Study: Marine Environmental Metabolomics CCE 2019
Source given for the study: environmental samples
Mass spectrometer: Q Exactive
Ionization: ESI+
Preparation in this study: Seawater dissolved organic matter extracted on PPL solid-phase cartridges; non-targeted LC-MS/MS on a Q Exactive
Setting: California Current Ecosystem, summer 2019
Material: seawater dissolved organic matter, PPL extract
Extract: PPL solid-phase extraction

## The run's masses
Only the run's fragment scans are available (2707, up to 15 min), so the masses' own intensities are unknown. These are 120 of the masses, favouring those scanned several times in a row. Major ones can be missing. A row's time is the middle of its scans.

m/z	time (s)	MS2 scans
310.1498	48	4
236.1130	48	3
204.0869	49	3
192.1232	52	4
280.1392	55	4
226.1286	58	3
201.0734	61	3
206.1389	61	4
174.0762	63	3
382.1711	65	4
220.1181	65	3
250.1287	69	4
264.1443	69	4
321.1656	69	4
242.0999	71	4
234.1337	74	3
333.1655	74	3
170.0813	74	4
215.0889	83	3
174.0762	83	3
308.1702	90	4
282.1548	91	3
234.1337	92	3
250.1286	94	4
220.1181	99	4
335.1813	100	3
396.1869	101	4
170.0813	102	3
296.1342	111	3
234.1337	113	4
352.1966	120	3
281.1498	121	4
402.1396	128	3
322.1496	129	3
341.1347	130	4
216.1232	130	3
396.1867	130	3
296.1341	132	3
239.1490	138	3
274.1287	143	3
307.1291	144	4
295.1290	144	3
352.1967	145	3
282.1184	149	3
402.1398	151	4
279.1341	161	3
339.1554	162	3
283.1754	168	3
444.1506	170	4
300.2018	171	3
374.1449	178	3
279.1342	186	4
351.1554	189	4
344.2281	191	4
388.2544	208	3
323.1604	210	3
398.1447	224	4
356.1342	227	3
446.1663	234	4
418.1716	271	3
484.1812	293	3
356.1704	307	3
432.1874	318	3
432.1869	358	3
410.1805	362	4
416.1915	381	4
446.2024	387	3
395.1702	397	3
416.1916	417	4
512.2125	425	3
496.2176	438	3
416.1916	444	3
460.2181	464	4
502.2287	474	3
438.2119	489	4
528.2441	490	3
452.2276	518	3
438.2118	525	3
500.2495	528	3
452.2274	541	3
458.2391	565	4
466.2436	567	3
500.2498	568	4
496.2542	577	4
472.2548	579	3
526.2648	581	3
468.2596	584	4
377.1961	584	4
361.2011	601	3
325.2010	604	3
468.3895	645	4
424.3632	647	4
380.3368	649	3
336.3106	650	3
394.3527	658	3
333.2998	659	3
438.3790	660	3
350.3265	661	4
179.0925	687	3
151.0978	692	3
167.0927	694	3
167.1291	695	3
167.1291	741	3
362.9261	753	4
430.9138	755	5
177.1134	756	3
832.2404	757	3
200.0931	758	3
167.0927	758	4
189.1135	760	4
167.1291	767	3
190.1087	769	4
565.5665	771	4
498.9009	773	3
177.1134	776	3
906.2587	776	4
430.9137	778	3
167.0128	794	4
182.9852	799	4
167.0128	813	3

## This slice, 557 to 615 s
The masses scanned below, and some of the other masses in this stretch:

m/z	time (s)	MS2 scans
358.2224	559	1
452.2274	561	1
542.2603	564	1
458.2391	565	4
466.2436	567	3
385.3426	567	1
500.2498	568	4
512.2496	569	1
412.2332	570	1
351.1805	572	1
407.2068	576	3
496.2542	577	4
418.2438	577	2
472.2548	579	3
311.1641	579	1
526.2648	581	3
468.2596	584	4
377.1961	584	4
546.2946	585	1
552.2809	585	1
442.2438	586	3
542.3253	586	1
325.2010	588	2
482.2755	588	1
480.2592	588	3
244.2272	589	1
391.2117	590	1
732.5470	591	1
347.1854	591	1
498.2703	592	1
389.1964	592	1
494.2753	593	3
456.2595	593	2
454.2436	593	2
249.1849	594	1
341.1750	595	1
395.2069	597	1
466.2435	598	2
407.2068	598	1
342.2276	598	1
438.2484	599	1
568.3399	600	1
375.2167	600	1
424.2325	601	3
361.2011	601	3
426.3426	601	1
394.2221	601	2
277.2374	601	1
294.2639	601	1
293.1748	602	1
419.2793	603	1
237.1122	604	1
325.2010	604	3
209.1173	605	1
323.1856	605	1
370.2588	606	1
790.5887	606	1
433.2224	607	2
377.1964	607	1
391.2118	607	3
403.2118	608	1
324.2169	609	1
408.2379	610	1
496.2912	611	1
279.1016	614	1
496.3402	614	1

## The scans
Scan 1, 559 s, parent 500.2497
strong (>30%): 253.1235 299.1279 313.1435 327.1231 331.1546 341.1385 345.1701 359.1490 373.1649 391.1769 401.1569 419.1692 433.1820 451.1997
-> Tentative composition C24H38NO10+.

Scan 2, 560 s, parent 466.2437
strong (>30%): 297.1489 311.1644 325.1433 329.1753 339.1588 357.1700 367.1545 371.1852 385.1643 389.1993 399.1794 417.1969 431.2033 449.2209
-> The ion is C24H36NO8+. This scan alone may not settle the call.

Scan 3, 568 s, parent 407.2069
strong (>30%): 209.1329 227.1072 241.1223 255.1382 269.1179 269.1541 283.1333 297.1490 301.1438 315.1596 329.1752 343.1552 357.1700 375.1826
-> Likely formula C22H30O7 ([M+H]+, ion C22H31O7+).
Fragment ions:
209.1329 C16H17+ loss of C6H14O7
227.1072 C15H15O2+ loss of C7H16O5
241.1223 C16H17O2+ loss of C6H14O5
255.1382 C17H19O2+ loss of C5H12O5
269.1541 C18H21O2+ loss of C4H10O5
297.1490 C19H21O3+
301.1438 C18H21O4+ loss of C4H10O3
315.1596 C19H23O4+ loss of C3H8O3
329.1752 C20H25O4+ loss of C2H6O3
343.1552 C20H23O5+
357.1700 C21H25O5+
375.1826 C21H27O6+ loss of CH4O

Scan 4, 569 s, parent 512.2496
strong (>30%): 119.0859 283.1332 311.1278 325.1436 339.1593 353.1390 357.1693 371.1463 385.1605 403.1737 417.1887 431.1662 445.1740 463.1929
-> The ion is C25H38NO10+. This scan alone may not settle the call.

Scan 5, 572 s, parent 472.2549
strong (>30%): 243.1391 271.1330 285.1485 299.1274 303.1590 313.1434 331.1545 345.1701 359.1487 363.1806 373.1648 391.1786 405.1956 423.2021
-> The ion is C23H38NO9+.

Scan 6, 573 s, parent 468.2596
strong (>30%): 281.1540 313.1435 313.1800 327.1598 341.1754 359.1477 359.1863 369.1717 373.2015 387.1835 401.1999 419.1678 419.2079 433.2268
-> Likely formula C24H34O8 ([M+NH4]+, ion C24H38NO8+).

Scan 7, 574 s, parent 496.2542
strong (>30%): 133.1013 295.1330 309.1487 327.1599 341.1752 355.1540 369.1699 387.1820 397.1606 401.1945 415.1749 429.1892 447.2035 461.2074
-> Likely formula C25H34O9 ([M+NH4]+, ion C25H38NO9+).

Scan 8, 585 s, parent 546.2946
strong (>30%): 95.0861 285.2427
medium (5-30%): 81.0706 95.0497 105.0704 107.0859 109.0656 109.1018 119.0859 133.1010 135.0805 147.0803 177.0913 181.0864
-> Tentatively the lipid SQMG 14:0 (C23H44O11S, [M+NH4]+). This scan alone may not settle the call.
Fragment ions:
81.0706 C6H9+
95.0497 C6H7O+
95.0861 C7H11+
105.0704 C8H9+
107.0859 C8H11+
109.0656 C7H9O+
109.1018 C8H13+
119.0859 C9H11+
133.1010 C10H13+
135.0805 C9H11O+
147.0803 C10H11O+
177.0913 C11H13O2+
181.0864 C10H13O3+
285.2427 C17H33O3+

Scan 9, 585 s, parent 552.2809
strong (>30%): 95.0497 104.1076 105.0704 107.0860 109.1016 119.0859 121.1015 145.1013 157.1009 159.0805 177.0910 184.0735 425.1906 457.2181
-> Small ions: 145.1013 C11H13+, 121.1015 C9H13+, 119.0859 C9H11+, 109.1016 C8H13+, 107.0860 C8H11+, 105.0704 C8H9+, 104.1076 C5H14NO+, 95.0497 C6H7O+. Possible markers: 104.1076 (choline). Formula: undetermined. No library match.

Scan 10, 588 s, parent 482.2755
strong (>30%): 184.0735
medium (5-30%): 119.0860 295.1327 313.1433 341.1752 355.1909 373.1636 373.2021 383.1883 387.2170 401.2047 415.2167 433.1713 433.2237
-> Small ions: 119.0860 C9H11+. Formula: undetermined. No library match.

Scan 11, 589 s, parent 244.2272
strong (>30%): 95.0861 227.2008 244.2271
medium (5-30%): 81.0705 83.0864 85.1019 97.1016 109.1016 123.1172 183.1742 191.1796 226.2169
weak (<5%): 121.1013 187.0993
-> [M+H]+ of C14H29NO2; a weak lead is N-lauroylethanolamine, CCCCCCCCCCCC(=O)NCCO or something close to it. Class: Organonitrogen compounds.
Fragment ions:
81.0705 C6H9+
83.0864 C6H11+ loss of C8H19NO2
85.1019 C6H13+ loss of C8H17NO2
95.0861 C7H11+
97.1016 C7H13+ loss of C7H17NO2
109.1016 C8H13+
121.1013 C9H13+
123.1172 C9H15+
183.1742 C12H23O+ loss of C2H7NO
191.1796 C14H23+ loss of 2 H2O + NH3
226.2169 C14H28NO+ loss of H2O
227.2008 C14H27O2+ loss of NH3
244.2271 precursor

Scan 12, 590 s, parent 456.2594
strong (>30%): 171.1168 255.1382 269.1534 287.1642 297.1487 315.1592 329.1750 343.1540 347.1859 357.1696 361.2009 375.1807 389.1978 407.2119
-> Likely formula C23H34O8 ([M+NH4]+, ion C23H38NO8+).
Fragment ions:
171.1168 C13H15+
329.1750 C20H25O4+
343.1540 C20H23O5+
347.1859 C20H27O5+
357.1696 C21H25O5+
361.2009 C21H29O5+
375.1807 C21H27O6+
389.1978 C22H29O6+

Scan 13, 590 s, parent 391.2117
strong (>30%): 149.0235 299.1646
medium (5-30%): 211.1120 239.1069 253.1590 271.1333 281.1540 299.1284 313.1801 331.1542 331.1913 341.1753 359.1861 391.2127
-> Likely formula C22H30O6 ([M+H]+, ion C22H31O6+).
Fragment ions:
149.0235 C8H5O3+
211.1120 C15H15O+ loss of C7H16O5
253.1590 C18H21O+ loss of C4H10O5
271.1333 C17H19O3+ loss of C5H12O3
281.1540 C19H21O2+
299.1646 C19H23O3+ loss of C3H8O3
313.1801 C20H25O3+ loss of C2H6O3
331.1542 C19H23O5+ loss of C3H8O
331.1913 C20H27O4+ loss of C2H4O2
341.1753 C21H25O4+
359.1861 C21H27O5+ loss of CH4O
391.2127 precursor

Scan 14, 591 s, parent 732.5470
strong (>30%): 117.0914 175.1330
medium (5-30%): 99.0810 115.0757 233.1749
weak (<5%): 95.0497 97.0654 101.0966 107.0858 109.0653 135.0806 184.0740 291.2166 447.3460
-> Tentatively PPG (12), CC(O)COC(C)COC(C)COC(C)COC(C)COC(C)COC(C)COC(C)COC(C)COC(C)COC(C)COC(C)CO (C36H74O13, [M+NH4]+). Class: Organooxygen compounds.
Candidates for C36H74O13 [M+NH4]+, with the chance of each:
PPG (12), CC(O)COC(C)COC(C)COC(C)COC(C)COC(C)COC(C)COC(C)COC(C)COC(C)COC(C)COC(C)CO (67%)
OCCCOCCCOCCCOCCCOCCCOCCCOCCCOCCCOCCCOCCCOCCCOCCCO (5%)
other (28%)
Fragment ions:
97.0654 C6H9O+
99.0810 C6H11O+
101.0966 C6H13O+
115.0757 C6H11O2+
117.0914 C6H13O2+
175.1330 C9H19O3+
233.1749 C12H25O4+
291.2166 C15H31O5+

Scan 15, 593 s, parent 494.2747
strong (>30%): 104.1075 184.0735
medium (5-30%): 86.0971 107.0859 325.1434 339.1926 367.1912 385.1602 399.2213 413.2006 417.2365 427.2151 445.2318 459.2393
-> Mass differences fit H2O + NH3 to 459.2393. Small ions: 107.0859 C8H11+, 104.1075 C5H14NO+, 86.0971 C5H12N+. Possible markers: 104.1075 (choline). Formula: undetermined. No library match.

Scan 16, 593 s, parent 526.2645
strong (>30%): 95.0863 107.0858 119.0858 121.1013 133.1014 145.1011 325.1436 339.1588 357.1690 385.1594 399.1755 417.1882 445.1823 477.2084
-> Likely formula C26H36O10 ([M+NH4]+, ion C26H40NO10+).
Fragment ions:
95.0863 C7H11+
107.0858 C8H11+
119.0858 C9H11+
121.1013 C9H13+
133.1014 C10H13+
145.1011 C11H13+

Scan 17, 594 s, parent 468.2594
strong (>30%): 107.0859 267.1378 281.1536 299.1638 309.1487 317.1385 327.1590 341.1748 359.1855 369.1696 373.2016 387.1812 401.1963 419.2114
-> Likely formula C24H34O8 ([M+NH4]+, ion C24H38NO8+).
Fragment ions:
107.0859 C8H11+
341.1748 C21H25O4+
359.1855 C21H27O5+
369.1696 C22H25O5+
373.2016 C22H29O5+
387.1812 C22H27O6+
401.1963 C23H29O6+

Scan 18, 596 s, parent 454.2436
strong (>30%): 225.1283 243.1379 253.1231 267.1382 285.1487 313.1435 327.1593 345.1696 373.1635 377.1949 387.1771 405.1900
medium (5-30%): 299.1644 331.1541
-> Likely formula C23H32O8 ([M+NH4]+, ion C23H36NO8+).
Fragment ions:
225.1283 C16H17O+
243.1379 C16H19O2+
327.1593 C20H23O4+
345.1696 C20H25O5+

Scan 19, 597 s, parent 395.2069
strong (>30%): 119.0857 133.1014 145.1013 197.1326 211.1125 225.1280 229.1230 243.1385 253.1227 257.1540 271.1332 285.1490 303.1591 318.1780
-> Likely formula C21H30O7 ([M+H]+, ion C21H31O7+).
Fragment ions:
119.0857 C9H11+
133.1014 C10H13+
145.1013 C11H13+
197.1326 C15H17+ loss of C6H14O7
211.1125 C15H15O+
229.1230 C15H17O2+ loss of C6H14O5
243.1385 C16H19O2+ loss of C5H12O5
257.1540 C17H21O2+ loss of C4H10O5
285.1490 C18H21O3+
303.1591 C18H23O4+ loss of C3H8O3

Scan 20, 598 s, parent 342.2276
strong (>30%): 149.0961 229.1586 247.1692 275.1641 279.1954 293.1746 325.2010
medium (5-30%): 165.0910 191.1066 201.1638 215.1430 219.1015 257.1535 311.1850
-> Likely formula C18H28O5 ([M+NH4]+, ion C18H32NO5+).

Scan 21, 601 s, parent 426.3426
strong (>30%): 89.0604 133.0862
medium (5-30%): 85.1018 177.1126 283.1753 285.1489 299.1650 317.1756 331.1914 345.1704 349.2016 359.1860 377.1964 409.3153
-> [M+NH4]+ of C21H44O7; a weak lead is CCCCCCCCCOCCOCCOCCOCCOCCOCCO or something close to it. Class: Organooxygen compounds.
Candidates for C21H44O7 [M+NH4]+, with the chance of each:
CCCCCCCCCOCCOCCOCCOCCOCCOCCO (22%)
other (78%)
Fragment ions:
85.1018 C6H13+
89.0604 C4H9O2+
133.0862 C6H13O3+
177.1126 C8H17O4+
283.1753 C12H27O7+ loss of C9H21N

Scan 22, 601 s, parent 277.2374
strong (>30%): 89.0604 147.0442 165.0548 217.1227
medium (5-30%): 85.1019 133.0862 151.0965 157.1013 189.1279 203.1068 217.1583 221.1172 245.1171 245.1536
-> The ion is C15H33O4+. This scan alone may not settle the call. Some main peaks are unassigned, so the spectrum may be mixed.

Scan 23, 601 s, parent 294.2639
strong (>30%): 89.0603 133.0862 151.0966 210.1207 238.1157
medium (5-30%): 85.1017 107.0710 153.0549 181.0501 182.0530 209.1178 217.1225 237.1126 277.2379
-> Tentatively 2-[2-(2-nonoxyethoxy)ethoxy]ethanol, CCCCCCCCCOCCOCCOCCO (C15H32O4, [M+NH4]+). Class: Organooxygen compounds.
Candidates for C15H32O4 [M+NH4]+, with the chance of each:
2-[2-(2-nonoxyethoxy)ethoxy]ethanol, CCCCCCCCCOCCOCCOCCO (56%)
2-[2-[2-(7-methyloctoxy)ethoxy]ethoxy]ethanol, CC(C)CCCCCCOCCOCCOCCO (3%)
other (41%)
Fragment ions:
85.1017 C6H13+
107.0710 C4H11O3+ loss of C11H25NO
151.0966 C6H15O4+ loss of C9H21N
277.2379 C15H33O4+ loss of NH3

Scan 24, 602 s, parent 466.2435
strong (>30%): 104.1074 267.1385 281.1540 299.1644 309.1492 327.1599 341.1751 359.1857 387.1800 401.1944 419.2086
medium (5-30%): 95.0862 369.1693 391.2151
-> Tentative composition C24H36NO8+.
Fragment ions:
95.0862 C7H11+
299.1644 C19H23O3+ loss of C5H13NO5
341.1751 C21H25O4+
359.1857 C21H27O5+ loss of C3H9NO3
419.2086 C23H31O7+ loss of CH5NO

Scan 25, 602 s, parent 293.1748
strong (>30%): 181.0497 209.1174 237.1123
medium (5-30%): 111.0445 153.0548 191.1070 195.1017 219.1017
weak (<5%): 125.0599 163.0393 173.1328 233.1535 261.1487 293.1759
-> Likely formula C17H24O4 ([M+H]+, ion C17H25O4+).
Fragment ions:
111.0445 C6H7O2+ loss of C11H18O2
125.0599 C7H9O2+ loss of C10H16O2
153.0548 C8H9O3+ loss of C9H16O
163.0393 C9H7O3+ loss of C8H18O
173.1328 C13H17+ loss of C4H8O4
181.0497 C9H9O4+ loss of C8H16
191.1070 C12H15O2+ loss of C5H10O2
195.1017 C11H15O3+ loss of C6H10O
209.1174 C12H17O3+ loss of C5H8O
219.1017 C13H15O3+ loss of C4H10O
237.1123 C13H17O4+ loss of C4H8
261.1487 C16H21O3+ loss of CH4O
293.1759 precursor

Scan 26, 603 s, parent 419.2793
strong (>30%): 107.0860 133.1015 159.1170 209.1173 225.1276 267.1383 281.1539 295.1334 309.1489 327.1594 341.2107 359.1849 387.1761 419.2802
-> Tentative composition C25H39O5+.

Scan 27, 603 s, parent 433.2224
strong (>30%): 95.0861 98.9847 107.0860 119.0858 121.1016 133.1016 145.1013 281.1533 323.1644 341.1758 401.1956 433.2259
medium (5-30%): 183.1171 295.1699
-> The ion is C24H33O7+.
Fragment ions:
95.0861 C7H11+
107.0860 C8H11+
119.0858 C9H11+
121.1016 C9H13+
133.1016 C10H13+
145.1013 C11H13+
183.1171 C14H15+
295.1699 C20H23O2+ loss of C4H10O5
323.1644 C21H23O3+
341.1758 C21H25O4+ loss of C3H8O3
433.2259 precursor

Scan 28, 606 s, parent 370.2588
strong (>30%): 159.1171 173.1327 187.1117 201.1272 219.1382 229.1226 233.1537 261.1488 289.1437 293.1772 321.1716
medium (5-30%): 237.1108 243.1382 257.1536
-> Tentative composition C20H36NO5+. This scan alone may not settle the call.

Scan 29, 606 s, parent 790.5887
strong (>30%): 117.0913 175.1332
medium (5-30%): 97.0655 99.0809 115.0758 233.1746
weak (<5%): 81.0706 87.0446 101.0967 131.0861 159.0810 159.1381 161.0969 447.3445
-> [M+NH4]+ of C39H80O14, probably CC(O)COC(C)COC(C)COC(C)COC(C)COC(C)COC(C)COC(C)COC(C)COC(C)COC(C)COC(C)COC(C)CO. Class: Organooxygen compounds.
Candidates for C39H80O14 [M+NH4]+, with the chance of each:
CC(O)COC(C)COC(C)COC(C)COC(C)COC(C)COC(C)COC(C)COC(C)COC(C)COC(C)COC(C)COC(C)CO (75%)
other (25%)
Fragment ions:
97.0655 C6H9O+
99.0809 C6H11O+
101.0967 C6H13O+
115.0758 C6H11O2+
117.0913 C6H13O2+
175.1332 C9H19O3+

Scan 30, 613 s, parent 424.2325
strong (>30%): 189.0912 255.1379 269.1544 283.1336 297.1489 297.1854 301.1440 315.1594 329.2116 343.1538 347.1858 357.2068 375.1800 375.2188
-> Likely formula C22H30O7 ([M+NH4]+, ion C22H34NO7+).
Fragment ions:
189.0912 C12H13O2+
297.1489 C19H21O3+
297.1854 C20H25O2+
315.1594 C19H23O4+
329.2116 C21H29O3+ loss of CH5NO4
347.1858 C20H27O5+ loss of C2H7NO2

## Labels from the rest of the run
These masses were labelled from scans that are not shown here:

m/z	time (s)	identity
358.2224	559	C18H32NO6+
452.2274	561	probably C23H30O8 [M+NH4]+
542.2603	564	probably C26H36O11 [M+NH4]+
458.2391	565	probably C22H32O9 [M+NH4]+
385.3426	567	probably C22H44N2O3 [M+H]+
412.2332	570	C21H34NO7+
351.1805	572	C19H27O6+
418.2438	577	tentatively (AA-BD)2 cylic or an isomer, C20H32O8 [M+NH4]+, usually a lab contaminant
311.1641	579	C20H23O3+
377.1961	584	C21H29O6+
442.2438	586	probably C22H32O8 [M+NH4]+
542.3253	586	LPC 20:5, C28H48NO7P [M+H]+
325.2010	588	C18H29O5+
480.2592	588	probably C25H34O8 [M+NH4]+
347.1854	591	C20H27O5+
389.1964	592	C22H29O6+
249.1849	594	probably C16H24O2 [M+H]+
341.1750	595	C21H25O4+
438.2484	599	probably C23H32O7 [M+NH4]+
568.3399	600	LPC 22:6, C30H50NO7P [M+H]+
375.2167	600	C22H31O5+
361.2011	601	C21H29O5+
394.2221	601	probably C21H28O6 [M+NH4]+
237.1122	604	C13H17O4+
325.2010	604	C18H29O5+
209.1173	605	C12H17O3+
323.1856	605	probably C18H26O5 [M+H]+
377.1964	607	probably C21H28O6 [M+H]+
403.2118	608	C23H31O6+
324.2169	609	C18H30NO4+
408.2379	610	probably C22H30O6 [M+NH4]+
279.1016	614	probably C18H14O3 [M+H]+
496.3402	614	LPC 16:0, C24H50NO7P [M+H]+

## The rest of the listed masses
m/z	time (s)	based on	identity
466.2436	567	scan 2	probably C24H36NO8+
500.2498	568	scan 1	tentatively C24H38NO10+
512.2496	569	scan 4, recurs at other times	probably C25H38NO10+ (perhaps background, or a peak's tail)
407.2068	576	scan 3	probably C22H30O7 [M+H]+
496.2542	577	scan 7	probably C25H34O9 [M+NH4]+
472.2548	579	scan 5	probably C23H38NO9+
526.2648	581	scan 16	probably C26H36O10 [M+NH4]+
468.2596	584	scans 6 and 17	probably C24H34O8 [M+NH4]+
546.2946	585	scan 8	tentatively SQMG 14:0, C23H44O11S [M+NH4]+
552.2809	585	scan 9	unknown
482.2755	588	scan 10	unknown
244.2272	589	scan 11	tentatively N-lauroylethanolamine or an isomer, C14H29NO2 [M+H]+
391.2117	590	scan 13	probably C22H30O6 [M+H]+
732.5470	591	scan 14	tentatively PPG (12), C36H74O13 [M+NH4]+, usually a lab contaminant
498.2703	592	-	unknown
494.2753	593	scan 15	unknown
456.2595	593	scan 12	probably C23H34O8 [M+NH4]+
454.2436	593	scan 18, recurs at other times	probably C23H32O8 [M+NH4]+ (perhaps background, or a peak's tail)
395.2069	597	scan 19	probably C21H30O7 [M+H]+
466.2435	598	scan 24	tentatively C24H36NO8+
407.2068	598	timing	probably [M+H]+ of the molecule that gives 424.2325 (C22H30O7)
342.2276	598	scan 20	probably C18H28O5 [M+NH4]+
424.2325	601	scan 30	probably C22H30O7 [M+NH4]+
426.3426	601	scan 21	tentatively CCCCCCCCCOCCOCCOCCOCCOCCOCCO or an isomer, C21H44O7 [M+NH4]+, usually a lab contaminant
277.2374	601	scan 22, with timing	probably [M+H]+ of the molecule that gives 294.2639 (tentatively 2-[2-(2-nonoxyethoxy)ethoxy]ethanol), usually a lab contaminant
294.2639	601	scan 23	tentatively 2-[2-(2-nonoxyethoxy)ethoxy]ethanol, C15H32O4 [M+NH4]+, usually a lab contaminant
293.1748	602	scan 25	probably C17H24O4 [M+H]+
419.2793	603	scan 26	tentatively C25H39O5+
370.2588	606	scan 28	tentatively C20H36NO5+
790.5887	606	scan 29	likely CC(O)COC(C)COC(C)COC(C)COC(C)COC(C)COC(C)COC(C)COC(C)COC(C)COC(C)COC(C)COC(C)CO, C39H80O14 [M+NH4]+, usually a lab contaminant
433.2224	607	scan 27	C24H33O7+
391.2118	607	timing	probably [M+H]+ of the molecule that gives 408.2379 (C22H30O6)
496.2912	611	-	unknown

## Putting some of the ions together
- At 601 s, 2 masses probably come from one molecule, C22H30O7: 424.2325 [M+NH4]+ and 407.2068 [M+H]+.
- At 601 s, 2 masses probably come from one molecule, tentatively 2-[2-(2-nonoxyethoxy)ethoxy]ethanol (C15H32O4), usually a lab contaminant: 294.2639 [M+NH4]+ and 277.2374 [M+H]+.
- At 610 s, 2 masses probably come from one molecule, C22H30O6: 408.2379 [M+NH4]+ and 391.2118 [M+H]+.